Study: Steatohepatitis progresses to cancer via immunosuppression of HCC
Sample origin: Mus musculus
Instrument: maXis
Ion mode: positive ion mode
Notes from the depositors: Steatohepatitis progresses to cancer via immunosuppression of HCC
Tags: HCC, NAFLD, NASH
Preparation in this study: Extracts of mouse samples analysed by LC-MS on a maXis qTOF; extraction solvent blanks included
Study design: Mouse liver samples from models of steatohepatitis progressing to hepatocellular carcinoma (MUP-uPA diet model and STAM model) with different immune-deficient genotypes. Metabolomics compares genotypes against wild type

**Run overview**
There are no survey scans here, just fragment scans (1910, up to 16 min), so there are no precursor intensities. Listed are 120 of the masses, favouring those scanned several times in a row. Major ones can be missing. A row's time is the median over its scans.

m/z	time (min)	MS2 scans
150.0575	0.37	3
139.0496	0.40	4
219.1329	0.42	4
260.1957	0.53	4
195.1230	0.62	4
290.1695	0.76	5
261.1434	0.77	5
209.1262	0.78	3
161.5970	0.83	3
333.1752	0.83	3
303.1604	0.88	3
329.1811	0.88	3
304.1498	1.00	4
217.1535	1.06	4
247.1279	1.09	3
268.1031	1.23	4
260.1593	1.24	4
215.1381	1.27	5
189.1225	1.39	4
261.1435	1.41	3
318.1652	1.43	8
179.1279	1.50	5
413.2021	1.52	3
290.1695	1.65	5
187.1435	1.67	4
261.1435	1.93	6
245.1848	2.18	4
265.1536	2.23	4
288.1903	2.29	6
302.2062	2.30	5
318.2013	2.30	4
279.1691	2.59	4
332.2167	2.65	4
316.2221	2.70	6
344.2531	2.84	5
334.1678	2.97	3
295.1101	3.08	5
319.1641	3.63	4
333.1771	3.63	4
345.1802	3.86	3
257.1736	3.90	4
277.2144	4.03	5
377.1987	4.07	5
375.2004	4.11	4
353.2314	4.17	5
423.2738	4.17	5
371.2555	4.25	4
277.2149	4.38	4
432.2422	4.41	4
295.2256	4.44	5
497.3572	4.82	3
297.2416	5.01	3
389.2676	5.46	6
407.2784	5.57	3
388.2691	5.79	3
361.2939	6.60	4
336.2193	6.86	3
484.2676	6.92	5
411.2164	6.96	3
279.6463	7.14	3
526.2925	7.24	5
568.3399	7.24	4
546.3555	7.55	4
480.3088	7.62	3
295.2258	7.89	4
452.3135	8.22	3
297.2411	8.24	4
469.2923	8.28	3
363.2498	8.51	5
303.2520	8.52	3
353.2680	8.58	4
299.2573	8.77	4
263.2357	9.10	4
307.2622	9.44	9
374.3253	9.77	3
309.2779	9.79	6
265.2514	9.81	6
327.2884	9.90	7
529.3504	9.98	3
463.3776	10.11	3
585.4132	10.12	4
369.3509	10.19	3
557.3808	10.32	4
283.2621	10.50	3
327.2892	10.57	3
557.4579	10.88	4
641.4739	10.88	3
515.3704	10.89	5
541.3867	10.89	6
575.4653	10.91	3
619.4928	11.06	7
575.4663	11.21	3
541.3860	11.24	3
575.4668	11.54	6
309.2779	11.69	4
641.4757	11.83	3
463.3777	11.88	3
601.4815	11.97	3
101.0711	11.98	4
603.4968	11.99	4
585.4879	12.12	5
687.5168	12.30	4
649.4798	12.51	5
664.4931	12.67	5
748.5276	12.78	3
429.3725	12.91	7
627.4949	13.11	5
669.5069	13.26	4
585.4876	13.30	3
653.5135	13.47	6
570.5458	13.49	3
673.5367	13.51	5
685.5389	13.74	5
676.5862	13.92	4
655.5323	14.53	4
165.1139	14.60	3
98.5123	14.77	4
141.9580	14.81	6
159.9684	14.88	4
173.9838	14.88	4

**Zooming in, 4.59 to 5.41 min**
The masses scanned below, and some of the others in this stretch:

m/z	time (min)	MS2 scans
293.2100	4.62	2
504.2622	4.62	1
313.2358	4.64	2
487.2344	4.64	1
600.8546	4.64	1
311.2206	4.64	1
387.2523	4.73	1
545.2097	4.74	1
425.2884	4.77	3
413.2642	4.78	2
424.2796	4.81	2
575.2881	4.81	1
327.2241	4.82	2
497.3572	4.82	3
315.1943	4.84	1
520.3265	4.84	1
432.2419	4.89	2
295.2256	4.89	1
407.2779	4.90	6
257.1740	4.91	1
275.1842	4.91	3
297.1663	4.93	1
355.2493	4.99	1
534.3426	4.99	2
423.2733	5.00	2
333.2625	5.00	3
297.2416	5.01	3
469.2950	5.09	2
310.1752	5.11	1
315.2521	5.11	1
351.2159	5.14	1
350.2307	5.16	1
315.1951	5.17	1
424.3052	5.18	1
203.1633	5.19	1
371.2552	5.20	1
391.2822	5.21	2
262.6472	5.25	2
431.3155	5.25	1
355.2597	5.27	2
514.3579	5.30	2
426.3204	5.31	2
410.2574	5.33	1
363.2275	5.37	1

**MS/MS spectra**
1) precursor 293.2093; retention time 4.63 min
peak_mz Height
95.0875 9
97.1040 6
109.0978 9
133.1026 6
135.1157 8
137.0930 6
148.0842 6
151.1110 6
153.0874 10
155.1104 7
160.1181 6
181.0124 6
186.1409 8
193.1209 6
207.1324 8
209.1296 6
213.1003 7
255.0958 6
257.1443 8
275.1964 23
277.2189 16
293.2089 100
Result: Ion formula C18H29O3+; adduct and structure open. A better scan would help confirm this.

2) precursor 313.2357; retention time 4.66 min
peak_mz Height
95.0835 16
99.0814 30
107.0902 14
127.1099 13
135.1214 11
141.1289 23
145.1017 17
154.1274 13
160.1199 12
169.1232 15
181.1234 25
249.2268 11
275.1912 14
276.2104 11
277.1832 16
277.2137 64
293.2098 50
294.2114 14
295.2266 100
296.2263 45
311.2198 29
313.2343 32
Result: Losses from the precursor: H2O to 295.2266, 2 H2O to 277.2137. Ion C18H33O4+, likely [M+H]+ of C18H32O4; structure open.

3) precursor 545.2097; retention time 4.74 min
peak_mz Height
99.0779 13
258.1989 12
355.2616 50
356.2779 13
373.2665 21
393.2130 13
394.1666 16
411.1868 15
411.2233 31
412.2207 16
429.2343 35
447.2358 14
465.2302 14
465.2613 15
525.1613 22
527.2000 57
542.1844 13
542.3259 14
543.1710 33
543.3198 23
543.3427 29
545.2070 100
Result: Losses from the precursor: H2O to 527.2000, H3PO4 to 447.2358. No confident formula. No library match.

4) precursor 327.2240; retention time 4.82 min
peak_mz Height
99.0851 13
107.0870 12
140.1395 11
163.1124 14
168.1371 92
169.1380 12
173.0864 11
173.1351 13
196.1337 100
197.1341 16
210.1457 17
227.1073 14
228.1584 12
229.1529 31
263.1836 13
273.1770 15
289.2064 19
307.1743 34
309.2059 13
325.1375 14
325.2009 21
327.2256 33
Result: Ion formula probably C17H31N2O4+. A better scan would help confirm this.

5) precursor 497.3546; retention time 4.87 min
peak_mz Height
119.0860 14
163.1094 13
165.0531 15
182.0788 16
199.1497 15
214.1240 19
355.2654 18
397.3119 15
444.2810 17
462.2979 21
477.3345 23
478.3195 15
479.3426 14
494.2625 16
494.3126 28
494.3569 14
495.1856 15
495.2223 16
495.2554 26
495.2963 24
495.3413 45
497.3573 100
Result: Losses from the precursor: H2O to 479.3426. Low-mass fragments fit 119.0860 C9H11+. No confident formula. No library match.

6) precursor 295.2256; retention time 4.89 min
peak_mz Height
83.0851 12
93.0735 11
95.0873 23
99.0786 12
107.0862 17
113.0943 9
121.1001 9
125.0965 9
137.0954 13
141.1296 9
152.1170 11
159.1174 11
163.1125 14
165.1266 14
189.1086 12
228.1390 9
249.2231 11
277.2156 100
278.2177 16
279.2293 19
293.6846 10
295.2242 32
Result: Assigned ions: 277.2156 C18H29O2+, 165.1266 C11H17O+, 163.1125 C11H15O+, 107.0862 C8H11+. Ion formula C18H31O3+; adduct and structure open.

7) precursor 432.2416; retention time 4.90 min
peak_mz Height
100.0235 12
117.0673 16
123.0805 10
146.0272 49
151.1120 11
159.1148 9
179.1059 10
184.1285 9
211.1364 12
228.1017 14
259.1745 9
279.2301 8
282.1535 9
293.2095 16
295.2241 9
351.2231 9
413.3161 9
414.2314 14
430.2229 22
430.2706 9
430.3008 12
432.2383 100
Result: Losses from the precursor: H2O to 414.2314. Low-mass fragments fit 151.1120 C10H15O+. No confident formula. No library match.

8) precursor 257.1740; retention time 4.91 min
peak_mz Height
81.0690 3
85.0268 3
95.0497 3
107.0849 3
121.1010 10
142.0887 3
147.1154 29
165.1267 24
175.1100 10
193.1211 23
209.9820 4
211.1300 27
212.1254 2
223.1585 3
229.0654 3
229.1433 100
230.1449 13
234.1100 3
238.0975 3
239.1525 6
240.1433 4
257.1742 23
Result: Peaks explained: 229.1433 C12H21O4+, 165.1267 C11H17O+, 147.1154 C11H15+. Ion C14H25O4+, likely [M+H]+ of C14H24O4; structure open.
Chance of each structure for C14H24O4 [M+H]+: 0.19 CCOC(=O)CCCCCCCC1CCC(=O)O1 (in silico); 0.81 something else

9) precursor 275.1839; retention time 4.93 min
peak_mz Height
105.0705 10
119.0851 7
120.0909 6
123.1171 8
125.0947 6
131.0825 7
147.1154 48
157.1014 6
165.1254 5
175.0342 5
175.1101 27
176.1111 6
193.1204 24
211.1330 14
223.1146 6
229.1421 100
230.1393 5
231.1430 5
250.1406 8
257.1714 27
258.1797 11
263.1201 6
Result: Ion C14H27O5+, likely [M+H]+ of C14H26O5; structure open.
Chance of each structure for C14H26O5 [M+H]+: 0.21 12-ethoxy-3-hydroxy-12-oxododecanoic acid, CCOC(=O)CCCCCCCCC(O)CC(=O)O; 0.11 dimethyl 2-(3-hydroxypropyl)nonanedioate, COC(=O)CCCCCCC(CCCO)C(=O)OC; 0.08 dimethyl 6-(hydroxymethyl)undecanedioate, COC(=O)CCCCC(CO)CCCCC(=O)OC; 0.07 12,12-dimethoxy-9-oxododecanoic acid, COC(CCC(=O)CCCCCCCC(=O)O)OC; 0.53 something else

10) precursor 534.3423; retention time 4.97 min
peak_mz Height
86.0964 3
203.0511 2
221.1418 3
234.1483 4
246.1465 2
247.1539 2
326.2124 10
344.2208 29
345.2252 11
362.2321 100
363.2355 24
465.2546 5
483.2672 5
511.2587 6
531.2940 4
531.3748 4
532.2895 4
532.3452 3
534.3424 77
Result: Candidate ion formulas, none certain: C30H48NO7+ 0.35. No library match.

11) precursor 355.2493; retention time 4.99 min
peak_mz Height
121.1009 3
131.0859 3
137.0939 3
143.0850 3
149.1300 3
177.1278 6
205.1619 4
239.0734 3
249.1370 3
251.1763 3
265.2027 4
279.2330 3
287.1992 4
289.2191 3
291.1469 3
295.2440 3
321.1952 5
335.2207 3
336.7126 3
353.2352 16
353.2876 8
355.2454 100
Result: Low-mass fragments fit 143.0850 C11H11+, 131.0859 C10H11+, 121.1009 C9H13+. No confident formula. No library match.

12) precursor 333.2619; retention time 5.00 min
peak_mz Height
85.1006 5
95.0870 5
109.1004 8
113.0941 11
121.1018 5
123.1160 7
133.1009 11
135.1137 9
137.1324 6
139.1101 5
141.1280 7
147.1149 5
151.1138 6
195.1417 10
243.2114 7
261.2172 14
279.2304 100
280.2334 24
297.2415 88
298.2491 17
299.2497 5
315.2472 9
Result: Ion C18H37O5+, likely [M+H]+ of C18H36O5; structure open. Likely class: Fatty Acyls.

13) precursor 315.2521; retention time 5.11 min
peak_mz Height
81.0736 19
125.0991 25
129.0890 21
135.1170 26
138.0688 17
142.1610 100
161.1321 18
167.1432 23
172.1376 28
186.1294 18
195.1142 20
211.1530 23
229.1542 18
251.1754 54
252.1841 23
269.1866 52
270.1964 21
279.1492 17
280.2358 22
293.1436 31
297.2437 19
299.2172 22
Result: Ion formula probably C18H35O4+. Another ion of the same compound would help confirm this. Much of the strong signal is not assigned to this ion.

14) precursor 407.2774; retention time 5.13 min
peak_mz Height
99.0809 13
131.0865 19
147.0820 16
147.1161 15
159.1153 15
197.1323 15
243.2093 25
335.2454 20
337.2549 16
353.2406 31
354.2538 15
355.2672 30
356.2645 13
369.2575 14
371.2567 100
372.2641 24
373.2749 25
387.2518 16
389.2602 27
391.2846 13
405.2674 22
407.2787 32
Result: Losses from the precursor: 2 H2O to 371.2567. Fragments: 371.2567 C24H35O3+, 243.2093 C18H27+, 197.1323 C15H17+, 159.1153 C12H15+, 147.1161 C11H15+, 99.0809 C6H11O+. Ion formula C24H39O5+; adduct and structure open.

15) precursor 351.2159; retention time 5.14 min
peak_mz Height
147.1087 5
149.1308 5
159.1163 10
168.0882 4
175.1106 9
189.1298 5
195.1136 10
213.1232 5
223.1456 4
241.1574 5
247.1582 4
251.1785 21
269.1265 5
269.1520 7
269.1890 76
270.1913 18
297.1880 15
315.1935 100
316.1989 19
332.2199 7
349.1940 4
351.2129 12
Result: Losses from the precursor: 2 H2O to 315.1935. Fragments: 315.1935 C20H27O3+, 269.1890 C19H25O+, 269.1520 C18H21O2+, 251.1785 C19H23+, 175.1106 C12H15O+, 159.1163 C12H15+. Ion C20H31O5+, likely [M+H]+ of C20H30O5; structure open.

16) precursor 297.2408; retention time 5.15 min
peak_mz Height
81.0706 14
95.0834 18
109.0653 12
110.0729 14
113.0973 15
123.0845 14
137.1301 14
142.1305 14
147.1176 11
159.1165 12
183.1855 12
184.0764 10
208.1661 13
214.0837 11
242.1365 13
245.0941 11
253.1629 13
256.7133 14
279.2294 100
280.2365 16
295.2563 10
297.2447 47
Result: Losses from the precursor: H2O to 279.2294. Fragment formulas: 279.2294 C18H31O2+, 81.0706 C6H9+. Ion formula C18H33O3+; adduct and structure open.

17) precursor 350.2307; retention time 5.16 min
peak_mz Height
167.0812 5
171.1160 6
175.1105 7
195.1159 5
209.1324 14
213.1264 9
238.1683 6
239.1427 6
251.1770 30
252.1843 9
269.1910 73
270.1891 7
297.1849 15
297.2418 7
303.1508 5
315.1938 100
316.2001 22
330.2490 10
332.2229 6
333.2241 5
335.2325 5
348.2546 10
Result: Losses from the precursor: H2O + NH3 to 315.1938. Fragment formulas: 315.1938 C20H27O3+, 269.1910 C19H25O+. [M+NH4]+ of C20H28O4; a weak lead is CC(C)(O)c1ccc2c(c1)C(O)CC1C(C)(C(=O)O)CCCC21C or something close to it.
Chance of each structure for C20H28O4 [M+NH4]+: 0.26 CC(C)(O)c1ccc2c(c1)C(O)CC1C(C)(C(=O)O)CCCC21C; 0.12 CC(CO)c1ccc2c(c1)C(O)CC1C(C)(C(=O)O)CCCC21C; 0.05 1beta,7beta-Dihydroxydehydroabietic acid, CC(C)c1ccc2c(c1)C(O)CC1C(C)(C(=O)O)CCC(O)C21C; 0.03 CC(C)(O)c1ccc2c(c1)CCC1C(C)(C(=O)O)CCC(O)C21C; 0.03 CC(O)(CO)c1ccc2c(c1)CCC1C(C)(C(=O)O)CCCC21C; 0.51 something else

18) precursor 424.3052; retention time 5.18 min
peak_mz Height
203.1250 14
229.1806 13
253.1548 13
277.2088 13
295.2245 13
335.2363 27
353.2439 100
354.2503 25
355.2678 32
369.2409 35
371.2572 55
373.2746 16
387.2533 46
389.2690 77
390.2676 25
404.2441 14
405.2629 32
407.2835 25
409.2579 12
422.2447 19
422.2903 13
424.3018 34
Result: Losses from the precursor: H2O + NH3 to 389.2690. Ion formula C24H42NO5+; adduct and structure open.

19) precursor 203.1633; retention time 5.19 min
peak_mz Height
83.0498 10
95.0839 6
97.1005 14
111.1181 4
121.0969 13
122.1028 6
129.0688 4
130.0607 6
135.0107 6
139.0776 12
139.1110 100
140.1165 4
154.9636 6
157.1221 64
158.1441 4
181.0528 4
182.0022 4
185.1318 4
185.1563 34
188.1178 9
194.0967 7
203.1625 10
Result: Losses from the precursor: C2H6O to 157.1221. Ion C11H23O3+, likely [M+H]+ of C11H22O3; structure open.

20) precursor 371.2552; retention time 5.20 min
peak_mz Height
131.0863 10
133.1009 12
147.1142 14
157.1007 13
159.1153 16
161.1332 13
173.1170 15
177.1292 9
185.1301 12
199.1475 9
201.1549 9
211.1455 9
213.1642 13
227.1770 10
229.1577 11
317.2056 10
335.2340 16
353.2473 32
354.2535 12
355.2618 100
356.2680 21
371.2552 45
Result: Losses from the precursor: 2 H2O to 335.2340. Ion formula probably C24H35O3+.

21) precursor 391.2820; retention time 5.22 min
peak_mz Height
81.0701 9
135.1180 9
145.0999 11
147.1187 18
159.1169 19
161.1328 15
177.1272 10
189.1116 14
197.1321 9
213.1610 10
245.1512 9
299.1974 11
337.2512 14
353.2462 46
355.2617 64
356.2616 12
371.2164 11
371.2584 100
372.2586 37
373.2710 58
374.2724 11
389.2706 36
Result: Losses from the precursor: H2O to 373.2710, 2 H2O to 355.2617, 3 H2O to 337.2512. Peaks explained: 373.2710 C24H37O3+, 355.2617 C24H35O2+. Ion formula C24H39O4+; adduct and structure open.

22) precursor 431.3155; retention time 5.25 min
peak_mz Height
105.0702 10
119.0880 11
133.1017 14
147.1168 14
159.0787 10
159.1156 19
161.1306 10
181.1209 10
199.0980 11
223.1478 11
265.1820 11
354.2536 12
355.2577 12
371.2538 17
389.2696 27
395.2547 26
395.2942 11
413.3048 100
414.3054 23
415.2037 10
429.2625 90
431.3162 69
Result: Losses from the precursor: H2O to 413.3048, 2 H2O to 395.2942, C3H6 to 389.2696. Ion formula probably C27H43O4+.

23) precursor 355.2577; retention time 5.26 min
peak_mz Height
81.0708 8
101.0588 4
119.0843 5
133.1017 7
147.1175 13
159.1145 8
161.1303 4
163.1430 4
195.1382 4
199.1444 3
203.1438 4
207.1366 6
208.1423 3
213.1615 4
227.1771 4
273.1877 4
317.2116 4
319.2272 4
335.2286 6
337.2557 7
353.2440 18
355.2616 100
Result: Ion formula probably C22H36NaO2+. A better scan would help confirm this.

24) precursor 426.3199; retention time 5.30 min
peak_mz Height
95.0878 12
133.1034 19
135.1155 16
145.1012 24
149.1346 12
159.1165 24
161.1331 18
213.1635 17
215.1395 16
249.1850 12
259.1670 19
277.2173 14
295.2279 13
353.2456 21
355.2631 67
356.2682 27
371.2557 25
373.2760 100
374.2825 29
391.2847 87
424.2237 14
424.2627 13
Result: Losses from the precursor: H2O + NH3 to 391.2847. Assigned ions: 391.2847 C24H39O4+, 355.2631 C24H35O2+, 159.1165 C12H15+, 145.1012 C11H13+. Ion formula C24H44NO5+; adduct and structure open. Likely class: Steroids and steroid derivatives.

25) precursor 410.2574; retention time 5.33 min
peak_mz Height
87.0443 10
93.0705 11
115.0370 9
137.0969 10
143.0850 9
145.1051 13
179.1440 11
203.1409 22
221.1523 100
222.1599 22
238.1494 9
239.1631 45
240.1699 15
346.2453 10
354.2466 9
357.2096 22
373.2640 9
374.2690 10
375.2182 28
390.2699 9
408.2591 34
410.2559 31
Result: Low-mass fragments fit 143.0850 C11H11+, 137.0969 C9H13O+, 93.0705 C7H9+, 87.0443 C4H7O2+. No confident formula. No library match.

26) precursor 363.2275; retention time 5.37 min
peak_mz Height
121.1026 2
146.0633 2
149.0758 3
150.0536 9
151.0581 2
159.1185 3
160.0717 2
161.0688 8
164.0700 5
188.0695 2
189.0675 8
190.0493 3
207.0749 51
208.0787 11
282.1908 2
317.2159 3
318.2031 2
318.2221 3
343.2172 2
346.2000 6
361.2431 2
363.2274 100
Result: Losses from the precursor: NH3 to 346.2000. Ion formula probably C20H31N2O4+.

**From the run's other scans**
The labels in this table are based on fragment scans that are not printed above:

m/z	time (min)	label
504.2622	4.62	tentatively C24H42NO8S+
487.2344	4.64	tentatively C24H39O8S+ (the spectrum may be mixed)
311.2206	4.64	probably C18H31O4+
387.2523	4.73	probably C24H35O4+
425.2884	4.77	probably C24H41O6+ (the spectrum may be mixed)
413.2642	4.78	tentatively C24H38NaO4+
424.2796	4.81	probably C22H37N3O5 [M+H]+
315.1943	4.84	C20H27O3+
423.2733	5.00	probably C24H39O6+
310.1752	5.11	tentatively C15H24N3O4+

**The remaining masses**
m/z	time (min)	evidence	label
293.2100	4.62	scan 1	probably C18H29O3+
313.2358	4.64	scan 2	probably C18H32O4 [M+H]+
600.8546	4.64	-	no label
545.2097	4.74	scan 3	no label
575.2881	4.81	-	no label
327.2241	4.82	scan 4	tentatively C17H31N2O4+
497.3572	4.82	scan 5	no label
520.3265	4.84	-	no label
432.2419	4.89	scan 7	no label
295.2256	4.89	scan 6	C18H31O3+
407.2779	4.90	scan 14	probably C24H39O5+
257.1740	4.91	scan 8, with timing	probably [M+H-H2O]+ of the molecule that gives 275.1842 (C14H26O5)
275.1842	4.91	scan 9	probably C14H26O5 [M+H]+
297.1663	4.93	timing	probably [M+Na]+ of the molecule that gives 275.1842 (C14H26O5)
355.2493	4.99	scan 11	no label
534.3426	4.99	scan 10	no label
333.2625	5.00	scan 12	probably C18H36O5 [M+H]+
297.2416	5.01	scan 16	probably C18H33O3+
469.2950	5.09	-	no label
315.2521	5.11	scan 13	tentatively C18H35O4+ (the spectrum may be mixed)
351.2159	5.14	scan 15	probably C20H30O5 [M+H]+
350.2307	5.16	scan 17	tentatively CC(C)(O)c1ccc2c(c1)C(O)CC1C(C)(C(=O)O)CCCC21C or an isomer, C20H28O4 [M+NH4]+
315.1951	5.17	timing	probably [M+H-H2O]+ of the molecule that gives 350.2307 (C20H28O4)
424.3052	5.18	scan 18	probably C24H42NO5+
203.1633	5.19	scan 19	probably C11H22O3 [M+H]+
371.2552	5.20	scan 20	tentatively C24H35O3+
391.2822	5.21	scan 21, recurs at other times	probably C24H39O4+ (perhaps background, or a peak's tail)
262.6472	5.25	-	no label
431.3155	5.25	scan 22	tentatively C27H43O4+
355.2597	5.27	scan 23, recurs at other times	tentatively C22H36NaO2+ (perhaps background, or a peak's tail)
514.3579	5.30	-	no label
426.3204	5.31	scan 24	C24H44NO5+
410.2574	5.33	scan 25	no label
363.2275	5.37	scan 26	tentatively C20H31N2O4+

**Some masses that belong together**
- At 4.91 min, 3 masses probably come from one molecule, C14H26O5: 275.1842 [M+H]+, 297.1663 [M+Na]+ and 257.1740 [M+H-H2O]+.
- At 5.16 min, 2 masses probably come from one molecule, tentatively CC(C)(O)c1ccc2c(c1)C(O)CC1C(C)(C(=O)O)CCCC21C or an isomer (C20H28O4): 350.2307 [M+NH4]+ and 315.1951 [M+H-H2O]+.